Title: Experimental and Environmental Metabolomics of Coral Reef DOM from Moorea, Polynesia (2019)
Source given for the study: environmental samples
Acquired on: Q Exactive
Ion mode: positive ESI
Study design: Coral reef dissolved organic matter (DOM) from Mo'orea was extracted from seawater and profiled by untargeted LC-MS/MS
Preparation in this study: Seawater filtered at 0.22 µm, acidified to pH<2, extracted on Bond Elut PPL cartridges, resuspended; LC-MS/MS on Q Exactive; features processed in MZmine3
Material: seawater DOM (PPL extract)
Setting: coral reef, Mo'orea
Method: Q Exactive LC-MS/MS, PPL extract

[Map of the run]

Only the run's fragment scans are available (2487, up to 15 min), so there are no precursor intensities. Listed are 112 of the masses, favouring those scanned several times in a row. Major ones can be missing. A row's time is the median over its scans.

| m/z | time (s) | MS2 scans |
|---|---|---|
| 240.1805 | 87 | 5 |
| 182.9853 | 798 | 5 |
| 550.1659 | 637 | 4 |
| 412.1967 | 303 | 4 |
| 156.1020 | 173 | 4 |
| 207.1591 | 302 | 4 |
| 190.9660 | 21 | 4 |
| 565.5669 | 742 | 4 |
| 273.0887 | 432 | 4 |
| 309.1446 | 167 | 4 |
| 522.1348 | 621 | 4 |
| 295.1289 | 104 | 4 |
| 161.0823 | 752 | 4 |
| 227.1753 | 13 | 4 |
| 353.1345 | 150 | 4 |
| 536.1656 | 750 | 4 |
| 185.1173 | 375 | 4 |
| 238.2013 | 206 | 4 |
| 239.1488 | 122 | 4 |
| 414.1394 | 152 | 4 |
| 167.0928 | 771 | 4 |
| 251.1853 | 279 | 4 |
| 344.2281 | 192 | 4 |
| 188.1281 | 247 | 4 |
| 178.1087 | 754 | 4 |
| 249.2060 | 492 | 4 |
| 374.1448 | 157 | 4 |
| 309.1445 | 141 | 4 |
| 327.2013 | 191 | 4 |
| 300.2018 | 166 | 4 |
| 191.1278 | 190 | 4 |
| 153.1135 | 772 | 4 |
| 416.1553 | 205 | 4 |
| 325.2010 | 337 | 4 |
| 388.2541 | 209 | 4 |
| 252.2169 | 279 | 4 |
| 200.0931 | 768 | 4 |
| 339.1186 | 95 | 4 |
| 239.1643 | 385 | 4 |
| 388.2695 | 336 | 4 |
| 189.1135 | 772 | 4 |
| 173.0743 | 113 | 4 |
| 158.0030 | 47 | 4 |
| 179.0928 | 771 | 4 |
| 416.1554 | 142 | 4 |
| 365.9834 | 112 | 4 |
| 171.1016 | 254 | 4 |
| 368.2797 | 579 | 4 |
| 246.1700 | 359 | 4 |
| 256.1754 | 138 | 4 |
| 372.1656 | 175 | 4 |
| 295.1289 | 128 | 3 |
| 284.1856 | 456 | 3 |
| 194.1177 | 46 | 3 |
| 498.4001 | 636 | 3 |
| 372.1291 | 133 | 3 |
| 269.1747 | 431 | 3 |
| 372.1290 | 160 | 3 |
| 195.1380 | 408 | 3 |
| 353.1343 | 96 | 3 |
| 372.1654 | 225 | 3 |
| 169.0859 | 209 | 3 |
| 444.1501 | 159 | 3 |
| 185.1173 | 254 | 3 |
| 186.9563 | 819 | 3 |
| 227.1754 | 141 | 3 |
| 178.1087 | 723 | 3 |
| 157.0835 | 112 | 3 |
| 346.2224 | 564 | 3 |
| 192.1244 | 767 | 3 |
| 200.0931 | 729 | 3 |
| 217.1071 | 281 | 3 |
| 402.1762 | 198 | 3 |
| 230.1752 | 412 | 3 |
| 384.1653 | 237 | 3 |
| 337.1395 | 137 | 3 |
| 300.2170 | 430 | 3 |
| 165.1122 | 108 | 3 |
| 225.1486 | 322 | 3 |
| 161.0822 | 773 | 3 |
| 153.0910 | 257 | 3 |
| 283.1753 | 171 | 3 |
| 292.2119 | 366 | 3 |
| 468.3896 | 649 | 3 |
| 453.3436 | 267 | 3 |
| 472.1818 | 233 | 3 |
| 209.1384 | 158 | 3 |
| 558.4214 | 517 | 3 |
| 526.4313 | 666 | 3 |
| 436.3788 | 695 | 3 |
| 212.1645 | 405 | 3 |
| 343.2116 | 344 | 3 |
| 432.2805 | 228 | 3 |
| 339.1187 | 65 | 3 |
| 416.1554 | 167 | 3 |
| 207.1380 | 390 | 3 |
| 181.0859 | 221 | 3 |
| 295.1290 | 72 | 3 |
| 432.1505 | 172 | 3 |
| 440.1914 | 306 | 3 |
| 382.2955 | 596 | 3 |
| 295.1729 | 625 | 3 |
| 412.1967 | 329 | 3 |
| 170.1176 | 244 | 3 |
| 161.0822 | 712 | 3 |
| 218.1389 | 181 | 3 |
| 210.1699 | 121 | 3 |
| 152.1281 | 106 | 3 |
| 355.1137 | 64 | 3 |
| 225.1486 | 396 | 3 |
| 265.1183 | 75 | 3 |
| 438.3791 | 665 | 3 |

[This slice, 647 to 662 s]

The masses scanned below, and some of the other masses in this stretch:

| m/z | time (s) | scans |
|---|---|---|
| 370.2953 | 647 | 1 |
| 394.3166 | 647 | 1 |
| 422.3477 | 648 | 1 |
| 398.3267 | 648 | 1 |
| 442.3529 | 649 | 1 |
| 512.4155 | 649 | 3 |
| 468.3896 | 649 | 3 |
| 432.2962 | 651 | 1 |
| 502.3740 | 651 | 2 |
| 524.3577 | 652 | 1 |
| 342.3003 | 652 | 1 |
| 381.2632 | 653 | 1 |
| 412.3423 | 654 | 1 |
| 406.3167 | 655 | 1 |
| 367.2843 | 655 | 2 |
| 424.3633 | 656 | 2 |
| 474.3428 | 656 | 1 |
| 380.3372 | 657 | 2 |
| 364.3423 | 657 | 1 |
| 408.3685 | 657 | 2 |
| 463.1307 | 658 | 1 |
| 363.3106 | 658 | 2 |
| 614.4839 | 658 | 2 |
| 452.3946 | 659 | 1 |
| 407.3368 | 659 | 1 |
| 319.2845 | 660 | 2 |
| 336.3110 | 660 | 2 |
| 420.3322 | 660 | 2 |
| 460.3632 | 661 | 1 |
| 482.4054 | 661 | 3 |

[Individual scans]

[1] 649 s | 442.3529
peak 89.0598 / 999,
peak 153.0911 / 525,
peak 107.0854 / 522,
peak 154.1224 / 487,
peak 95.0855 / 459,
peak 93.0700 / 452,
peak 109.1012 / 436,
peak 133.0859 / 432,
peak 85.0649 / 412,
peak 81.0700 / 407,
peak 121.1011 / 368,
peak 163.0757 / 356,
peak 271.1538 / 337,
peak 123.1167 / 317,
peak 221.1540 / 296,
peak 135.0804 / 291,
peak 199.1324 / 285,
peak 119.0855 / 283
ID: Ion formula C25H48NO5+; adduct and structure open. Estimated probability 0.97.
Annotated peaks:
- 81.0700 C6H9+
- 85.0649 C5H9O+
- 93.0700 C7H9+
- 95.0855 C7H11+
- 107.0854 C8H11+
- 109.1012 C8H13+
- 119.0855 C9H11+
- 121.1011 C9H13+
- 123.1167 C9H15+
- 135.0804 C9H11O+
- 153.0911 C9H13O2+
- 154.1224 C9H16NO+
- 163.0757 C10H11O2+
- 199.1324 C11H19O3+
- 221.1540 C14H21O2+
- 271.1538 C14H23O5+

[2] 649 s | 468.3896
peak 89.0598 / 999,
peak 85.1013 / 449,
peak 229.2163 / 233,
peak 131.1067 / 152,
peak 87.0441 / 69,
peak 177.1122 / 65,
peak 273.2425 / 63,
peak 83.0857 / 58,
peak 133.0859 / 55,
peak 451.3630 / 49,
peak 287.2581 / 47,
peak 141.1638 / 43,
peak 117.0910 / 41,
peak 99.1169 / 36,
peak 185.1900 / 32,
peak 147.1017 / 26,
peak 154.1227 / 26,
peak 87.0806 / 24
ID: C24H54NO7+; most likely C24H50O7 as [M+NH4]+. No structure assigned. Estimated probability 0.99. Likely class: Organooxygen compounds.
Annotated peaks:
- 83.0857 C6H11+
- 85.1013 C6H13+
- 87.0441 C4H7O2+
- 117.0910 C6H13O2+
- 131.1067 C7H15O2+
- 141.1638 C10H21+
- 229.2163 C14H29O2+
- 451.3630 C24H51O7+ loss of NH3

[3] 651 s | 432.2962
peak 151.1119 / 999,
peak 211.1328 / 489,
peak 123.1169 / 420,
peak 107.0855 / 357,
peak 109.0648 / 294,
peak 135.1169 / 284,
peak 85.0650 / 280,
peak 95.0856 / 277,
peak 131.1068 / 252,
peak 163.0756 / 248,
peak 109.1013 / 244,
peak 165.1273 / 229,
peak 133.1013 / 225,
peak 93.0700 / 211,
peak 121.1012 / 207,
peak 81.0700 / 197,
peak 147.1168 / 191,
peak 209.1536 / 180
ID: C22H42NO7+; most likely C22H38O7 as [M+NH4]+. No structure assigned. Estimated probability 0.92.
Annotated peaks:
- 81.0700 C6H9+
- 85.0650 C5H9O+
- 93.0700 C7H9+
- 95.0856 C7H11+
- 107.0855 C8H11+
- 109.0648 C7H9O+
- 109.1013 C8H13+
- 121.1012 C9H13+
- 123.1169 C9H15+
- 131.1068 C7H15O2+
- 133.1013 C10H13+
- 135.1169 C10H15+
- 147.1168 C11H15+
- 151.1119 C10H15O+
- 163.0756 C10H11O2+
- 165.1273 C11H17O+
- 209.1536 C13H21O2+
- 211.1328 C12H19O3+

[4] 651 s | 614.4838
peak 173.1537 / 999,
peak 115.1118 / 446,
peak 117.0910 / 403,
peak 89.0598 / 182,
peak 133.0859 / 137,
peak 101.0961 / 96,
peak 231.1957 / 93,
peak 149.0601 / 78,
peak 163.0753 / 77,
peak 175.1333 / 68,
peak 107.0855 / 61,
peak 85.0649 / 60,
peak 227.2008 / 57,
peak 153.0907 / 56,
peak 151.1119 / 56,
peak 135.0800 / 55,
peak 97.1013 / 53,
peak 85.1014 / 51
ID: C31H68NO10+; most likely C31H64O10 as [M+NH4]+. No structure assigned. Estimated probability 0.94.
Annotated peaks:
- 85.0649 C5H9O+
- 85.1014 C6H13+
- 89.0598 C4H9O2+
- 97.1013 C7H13+
- 101.0961 C6H13O+
- 107.0855 C8H11+
- 115.1118 C7H15O+
- 117.0910 C6H13O2+
- 133.0859 C6H13O3+
- 135.0800 C9H11O+
- 149.0601 C9H9O2+
- 151.1119 C10H15O+
- 153.0907 C9H13O2+
- 163.0753 C10H11O2+
- 173.1537 C10H21O2+
- 175.1333 C9H19O3+
- 227.2008 C14H27O2+
- 231.1957 C13H27O3+
Possible structures for C31H64O10 [M+NH4]+ (probability):
- CCCCOCC(C)OCC(C)OCC(C)OCC(C)OCC(C)OCC(C)OCC(C)OCC(C)OCC(C)O, p=0.43
- CCCCOC(C)COC(C)COC(C)COC(C)COC(C)COC(C)COC(C)COC(C)COC(C)CO, p=0.14
- something else, p=0.43

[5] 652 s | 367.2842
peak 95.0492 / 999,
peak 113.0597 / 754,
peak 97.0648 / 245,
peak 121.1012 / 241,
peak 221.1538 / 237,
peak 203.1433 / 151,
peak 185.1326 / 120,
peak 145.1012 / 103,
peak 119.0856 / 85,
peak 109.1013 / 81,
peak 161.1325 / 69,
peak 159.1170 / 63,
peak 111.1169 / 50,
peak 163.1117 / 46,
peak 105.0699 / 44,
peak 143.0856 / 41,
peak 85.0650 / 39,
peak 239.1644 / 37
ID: Ion formula C22H39O4+; adduct and structure open. Estimated probability 0.95.
Annotated peaks:
- 95.0492 C6H7O+
- 97.0648 C6H9O+
- 105.0699 C8H9+
- 109.1013 C8H13+
- 111.1169 C8H15+
- 113.0597 C6H9O2+
- 119.0856 C9H11+
- 121.1012 C9H13+
- 143.0856 C11H11+
- 145.1012 C11H13+
- 159.1170 C12H15+
- 161.1325 C12H17+
- 163.1117 C11H15O+
- 185.1326 C14H17+
- 221.1538 C14H21O2+

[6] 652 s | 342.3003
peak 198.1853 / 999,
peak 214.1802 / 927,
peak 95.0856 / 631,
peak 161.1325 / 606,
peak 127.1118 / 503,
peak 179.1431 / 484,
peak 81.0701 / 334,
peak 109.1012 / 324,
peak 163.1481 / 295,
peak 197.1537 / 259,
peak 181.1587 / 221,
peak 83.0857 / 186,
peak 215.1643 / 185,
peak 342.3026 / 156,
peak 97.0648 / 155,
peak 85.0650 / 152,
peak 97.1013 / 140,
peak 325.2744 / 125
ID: Ion formula C20H40NO3+; adduct and structure open. Estimated probability 0.91.
Annotated peaks:
- 81.0701 C6H9+
- 83.0857 C6H11+
- 85.0650 C5H9O+
- 95.0856 C7H11+
- 97.0648 C6H9O+
- 97.1013 C7H13+
- 109.1012 C8H13+
- 127.1118 C8H15O+
- 161.1325 C12H17+
- 163.1481 C12H19+
- 179.1431 C12H19O+
- 181.1587 C12H21O+
- 197.1537 C12H21O2+
- 198.1853 C12H24NO+
- 214.1802 C12H24NO2+
- 215.1643 C12H23O3+
- 325.2744 C20H37O3+ loss of NH3
- 342.3026 precursor

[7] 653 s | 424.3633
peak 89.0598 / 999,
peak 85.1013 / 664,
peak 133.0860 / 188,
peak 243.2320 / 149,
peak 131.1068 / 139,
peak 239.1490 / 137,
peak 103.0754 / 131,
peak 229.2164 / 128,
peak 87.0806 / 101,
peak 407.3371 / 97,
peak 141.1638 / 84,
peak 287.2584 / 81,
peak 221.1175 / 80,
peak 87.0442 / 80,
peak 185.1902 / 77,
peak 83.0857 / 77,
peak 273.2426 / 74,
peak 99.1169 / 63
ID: [M+NH4]+ of C22H46O6; probably Laureth-5, CCCCCCCCCCCCOCCOCCOCCOCCOCCO or a near isomer. Estimated probability 0.70.
Annotated peaks:
- 83.0857 C6H11+
- 85.1013 C6H13+
- 87.0442 C4H7O2+
- 87.0806 C5H11O+
- 99.1169 C7H15+
- 103.0754 C5H11O2+
- 131.1068 C7H15O2+
- 141.1638 C10H21+
- 185.1902 C12H25O+
- 229.2164 C14H29O2+
- 239.1490 C10H23O6+
- 407.3371 C22H47O6+ loss of NH3

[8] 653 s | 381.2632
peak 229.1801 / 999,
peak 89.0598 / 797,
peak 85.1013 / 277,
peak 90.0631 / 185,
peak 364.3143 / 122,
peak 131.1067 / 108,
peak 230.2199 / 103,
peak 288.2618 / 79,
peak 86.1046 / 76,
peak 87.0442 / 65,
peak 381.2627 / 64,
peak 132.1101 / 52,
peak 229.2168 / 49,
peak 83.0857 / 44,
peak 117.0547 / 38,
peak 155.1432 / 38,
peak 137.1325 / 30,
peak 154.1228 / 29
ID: Ion formula probably C22H37O5+. Another ion of the same compound would help confirm this. Estimated probability 0.71.
Annotated peaks:
- 83.0857 C6H11+
- 85.1013 C6H13+
- 87.0442 C4H7O2+
- 131.1067 C7H15O2+
- 229.1801 C13H25O3+
- 229.2168 C14H29O2+
- 381.2627 precursor

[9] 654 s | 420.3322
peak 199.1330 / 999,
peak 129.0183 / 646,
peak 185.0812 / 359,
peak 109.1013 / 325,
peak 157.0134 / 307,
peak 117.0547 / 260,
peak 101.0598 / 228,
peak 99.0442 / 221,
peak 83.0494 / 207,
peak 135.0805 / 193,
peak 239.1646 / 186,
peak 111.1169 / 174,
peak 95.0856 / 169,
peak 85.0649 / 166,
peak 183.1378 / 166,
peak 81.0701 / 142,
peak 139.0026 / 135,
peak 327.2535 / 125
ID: Ion formula probably C22H46NO6+. Estimated probability 0.66.
Annotated peaks:
- 81.0701 C6H9+
- 83.0494 C5H7O+
- 85.0649 C5H9O+
- 95.0856 C7H11+
- 99.0442 C5H7O2+
- 101.0598 C5H9O2+
- 109.1013 C8H13+
- 111.1169 C8H15+
- 117.0547 C5H9O3+
- 129.0183 C5H5O4+
- 135.0805 C9H11O+
- 183.1378 C11H19O2+
- 185.0812 C9H13O4+
- 199.1330 C11H19O3+
- 327.2535 C19H35O4+

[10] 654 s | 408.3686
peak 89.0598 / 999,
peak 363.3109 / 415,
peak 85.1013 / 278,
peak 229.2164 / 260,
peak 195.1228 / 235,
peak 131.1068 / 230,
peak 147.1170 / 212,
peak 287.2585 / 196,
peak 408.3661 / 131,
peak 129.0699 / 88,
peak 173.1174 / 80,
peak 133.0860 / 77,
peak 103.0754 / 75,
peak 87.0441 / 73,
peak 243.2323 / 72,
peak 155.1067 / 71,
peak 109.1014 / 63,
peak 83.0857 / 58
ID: Ion formula probably C22H50NO5+. Estimated probability 0.62.
Annotated peaks:
- 83.0857 C6H11+
- 85.1013 C6H13+
- 87.0441 C4H7O2+
- 103.0754 C5H11O2+
- 109.1014 C8H13+
- 131.1068 C7H15O2+
- 147.1170 C11H15+
- 155.1067 C9H15O2+
- 173.1174 C9H17O3+
- 195.1228 C8H19O5+
- 363.3109 C20H43O5+ loss of C2H7N
- 408.3661 precursor
Possible structures for C22H46O5 [M+NH4]+ (probability):
- 1-[2-[2-[2-(2-ethoxyethoxy)ethoxy]ethoxy]ethoxy]dodecane, CCCCCCCCCCCCOCCOCCOCCOCCOCC, p=0.09
- 2-[2-[2-(2-tetradecoxyethoxy)ethoxy]ethoxy]ethanol, CCCCCCCCCCCCCCOCCOCCOCCOCCO, p=0.05
- something else, p=0.86

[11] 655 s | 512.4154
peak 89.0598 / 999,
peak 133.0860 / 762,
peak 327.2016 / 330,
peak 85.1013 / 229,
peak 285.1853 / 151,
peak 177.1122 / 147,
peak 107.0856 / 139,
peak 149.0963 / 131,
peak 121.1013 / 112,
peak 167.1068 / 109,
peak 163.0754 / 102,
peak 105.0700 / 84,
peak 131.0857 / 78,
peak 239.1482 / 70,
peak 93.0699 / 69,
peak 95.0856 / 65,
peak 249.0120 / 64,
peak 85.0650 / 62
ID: C26H58NO8+; most likely C26H54O8 as [M+NH4]+. No structure assigned. Estimated probability 0.89. Likely class: Organooxygen compounds. A better scan would help confirm this.
Annotated peaks:
- 85.0650 C5H9O+
- 85.1013 C6H13+
- 89.0598 C4H9O2+
- 93.0699 C7H9+
- 95.0856 C7H11+
- 105.0700 C8H9+
- 107.0856 C8H11+
- 121.1013 C9H13+
- 131.0857 C10H11+
- 133.0860 C6H13O3+
- 149.0963 C10H13O+
- 163.0754 C10H11O2+
- 167.1068 C10H15O2+
- 177.1122 C8H17O4+
- 239.1482 C10H23O6+
- 327.2016 C14H31O8+
Possible structures for C26H54O8 [M+NH4]+ (probability):
- Dodecylheptaglycol, CCCCCCCCCCCCOCCOCCOCCOCCOCCOCCOCCO, p=0.20
- something else, p=0.80

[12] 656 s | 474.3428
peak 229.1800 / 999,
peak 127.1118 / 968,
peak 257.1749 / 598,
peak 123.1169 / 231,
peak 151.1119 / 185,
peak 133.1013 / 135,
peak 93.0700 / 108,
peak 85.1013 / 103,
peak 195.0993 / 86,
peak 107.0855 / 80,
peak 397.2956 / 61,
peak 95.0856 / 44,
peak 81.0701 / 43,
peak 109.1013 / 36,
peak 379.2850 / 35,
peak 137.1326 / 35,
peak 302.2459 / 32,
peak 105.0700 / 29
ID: Ion formula probably C25H48NO7+. Estimated probability 0.75.
Annotated peaks:
- 81.0701 C6H9+
- 85.1013 C6H13+
- 93.0700 C7H9+
- 95.0856 C7H11+
- 107.0855 C8H11+
- 123.1169 C9H15+
- 127.1118 C8H15O+
- 133.1013 C10H13+
- 151.1119 C10H15O+
- 229.1800 C13H25O3+
- 257.1749 C14H25O4+
- 397.2956 C23H41O5+ loss of C2H7NO2

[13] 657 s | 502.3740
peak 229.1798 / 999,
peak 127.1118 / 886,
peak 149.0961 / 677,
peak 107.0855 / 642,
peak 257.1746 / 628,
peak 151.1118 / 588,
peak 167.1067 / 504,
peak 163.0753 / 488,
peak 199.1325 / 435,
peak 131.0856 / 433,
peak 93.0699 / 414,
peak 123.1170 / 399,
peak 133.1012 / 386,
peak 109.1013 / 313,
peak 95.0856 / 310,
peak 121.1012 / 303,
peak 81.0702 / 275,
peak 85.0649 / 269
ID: C27H52NO7+; most likely C27H48O7 as [M+NH4]+. No structure assigned. Estimated probability 0.84.
Annotated peaks:
- 81.0702 C6H9+
- 85.0649 C5H9O+
- 93.0699 C7H9+
- 95.0856 C7H11+
- 107.0855 C8H11+
- 109.1013 C8H13+
- 121.1012 C9H13+
- 123.1170 C9H15+
- 127.1118 C8H15O+
- 131.0856 C10H11+
- 133.1012 C10H13+
- 149.0961 C10H13O+
- 151.1118 C10H15O+
- 163.0753 C10H11O2+
- 167.1067 C10H15O2+
- 199.1325 C11H19O3+
- 229.1798 C13H25O3+
- 257.1746 C14H25O4+

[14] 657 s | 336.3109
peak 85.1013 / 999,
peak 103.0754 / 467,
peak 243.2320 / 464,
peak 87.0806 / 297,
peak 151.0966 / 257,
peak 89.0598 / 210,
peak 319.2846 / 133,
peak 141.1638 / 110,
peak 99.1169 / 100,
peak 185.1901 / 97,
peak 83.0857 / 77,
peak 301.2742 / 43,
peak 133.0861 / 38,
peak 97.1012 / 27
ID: Tentatively Triethylene Glycol Monododecyl Ether, CCCCCCCCCCCCOCCOCCOCCO or a related isomer (C18H38O4, [M+NH4]+). Estimated probability 0.60.
Annotated peaks:
- 83.0857 C6H11+
- 85.1013 C6H13+
- 87.0806 C5H11O+
- 99.1169 C7H15+
- 103.0754 C5H11O2+
- 141.1638 C10H21+
- 151.0966 C6H15O4+
- 243.2320 C15H31O2+
- 301.2742 C18H37O3+ loss of H2O + NH3
- 319.2846 C18H39O4+ loss of NH3

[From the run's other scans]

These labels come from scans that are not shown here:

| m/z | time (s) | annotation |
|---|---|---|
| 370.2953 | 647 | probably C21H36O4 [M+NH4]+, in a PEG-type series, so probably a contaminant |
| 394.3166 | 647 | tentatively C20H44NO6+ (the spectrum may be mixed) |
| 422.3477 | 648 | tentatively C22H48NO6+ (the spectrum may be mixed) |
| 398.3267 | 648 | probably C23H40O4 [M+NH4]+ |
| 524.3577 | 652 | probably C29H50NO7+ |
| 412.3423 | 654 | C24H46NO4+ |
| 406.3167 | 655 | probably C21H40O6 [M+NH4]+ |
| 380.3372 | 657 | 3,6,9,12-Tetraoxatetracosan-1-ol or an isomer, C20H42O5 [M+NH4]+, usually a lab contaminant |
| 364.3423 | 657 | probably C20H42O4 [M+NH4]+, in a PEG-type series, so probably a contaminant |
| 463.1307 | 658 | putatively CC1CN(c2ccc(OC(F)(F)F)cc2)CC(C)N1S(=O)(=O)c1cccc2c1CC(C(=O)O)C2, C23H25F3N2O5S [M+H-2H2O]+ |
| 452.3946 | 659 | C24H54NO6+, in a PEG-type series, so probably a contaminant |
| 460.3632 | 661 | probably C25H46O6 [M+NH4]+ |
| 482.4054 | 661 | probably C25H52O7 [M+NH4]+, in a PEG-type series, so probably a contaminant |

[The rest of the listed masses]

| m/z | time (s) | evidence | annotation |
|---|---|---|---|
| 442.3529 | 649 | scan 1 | C25H48NO5+ |
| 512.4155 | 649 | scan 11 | probably C26H54O8 [M+NH4]+, in a PEG-type series, so probably a contaminant |
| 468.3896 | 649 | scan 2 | probably C24H50O7 [M+NH4]+, in a PEG-type series, so probably a contaminant |
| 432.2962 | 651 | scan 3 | probably C22H38O7 [M+NH4]+ |
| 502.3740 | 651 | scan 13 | probably C27H48O7 [M+NH4]+, in a PEG-type series, so probably a contaminant |
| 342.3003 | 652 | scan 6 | C20H40NO3+ |
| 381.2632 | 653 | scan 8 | tentatively C22H37O5+ |
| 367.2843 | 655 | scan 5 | C22H39O4+ |
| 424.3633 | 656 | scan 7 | likely Laureth-5 or an isomer, C22H46O6 [M+NH4]+, usually a lab contaminant |
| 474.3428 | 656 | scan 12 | tentatively C25H48NO7+ |
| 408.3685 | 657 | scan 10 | tentatively C22H50NO5+, in a PEG-type series, so probably a contaminant |
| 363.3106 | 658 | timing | probably [M+H]+ of the molecule that gives 380.3372 (3,6,9,12-Tetraoxatetracosan-1-ol or an isomer), usually a lab contaminant |
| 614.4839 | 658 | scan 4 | probably C31H64O10 [M+NH4]+ |
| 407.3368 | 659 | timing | probably [M+H]+ of the molecule that gives 424.3633 (likely Laureth-5 or an isomer), usually a lab contaminant |
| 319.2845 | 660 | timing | probably [M+H]+ of the molecule that gives 336.3110 (tentatively Triethylene Glycol Monododecyl Ether or an isomer), usually a lab contaminant |
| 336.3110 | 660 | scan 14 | tentatively Triethylene Glycol Monododecyl Ether or an isomer, C18H38O4 [M+NH4]+, usually a lab contaminant |
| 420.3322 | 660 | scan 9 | tentatively C22H46NO6+ |

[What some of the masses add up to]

- At 656 s, 2 masses probably come from one molecule, likely Laureth-5 or an isomer (C22H46O6), usually a lab contaminant: 424.3633 [M+NH4]+ and 407.3368 [M+H]+.
- At 657 s, 2 masses probably come from one molecule, 3,6,9,12-Tetraoxatetracosan-1-ol or an isomer (C20H42O5), usually a lab contaminant: 380.3372 [M+NH4]+ and 363.3106 [M+H]+.
- At 660 s, 2 masses probably come from one molecule, tentatively Triethylene Glycol Monododecyl Ether or an isomer (C18H38O4), usually a lab contaminant: 336.3110 [M+NH4]+ and 319.2845 [M+H]+.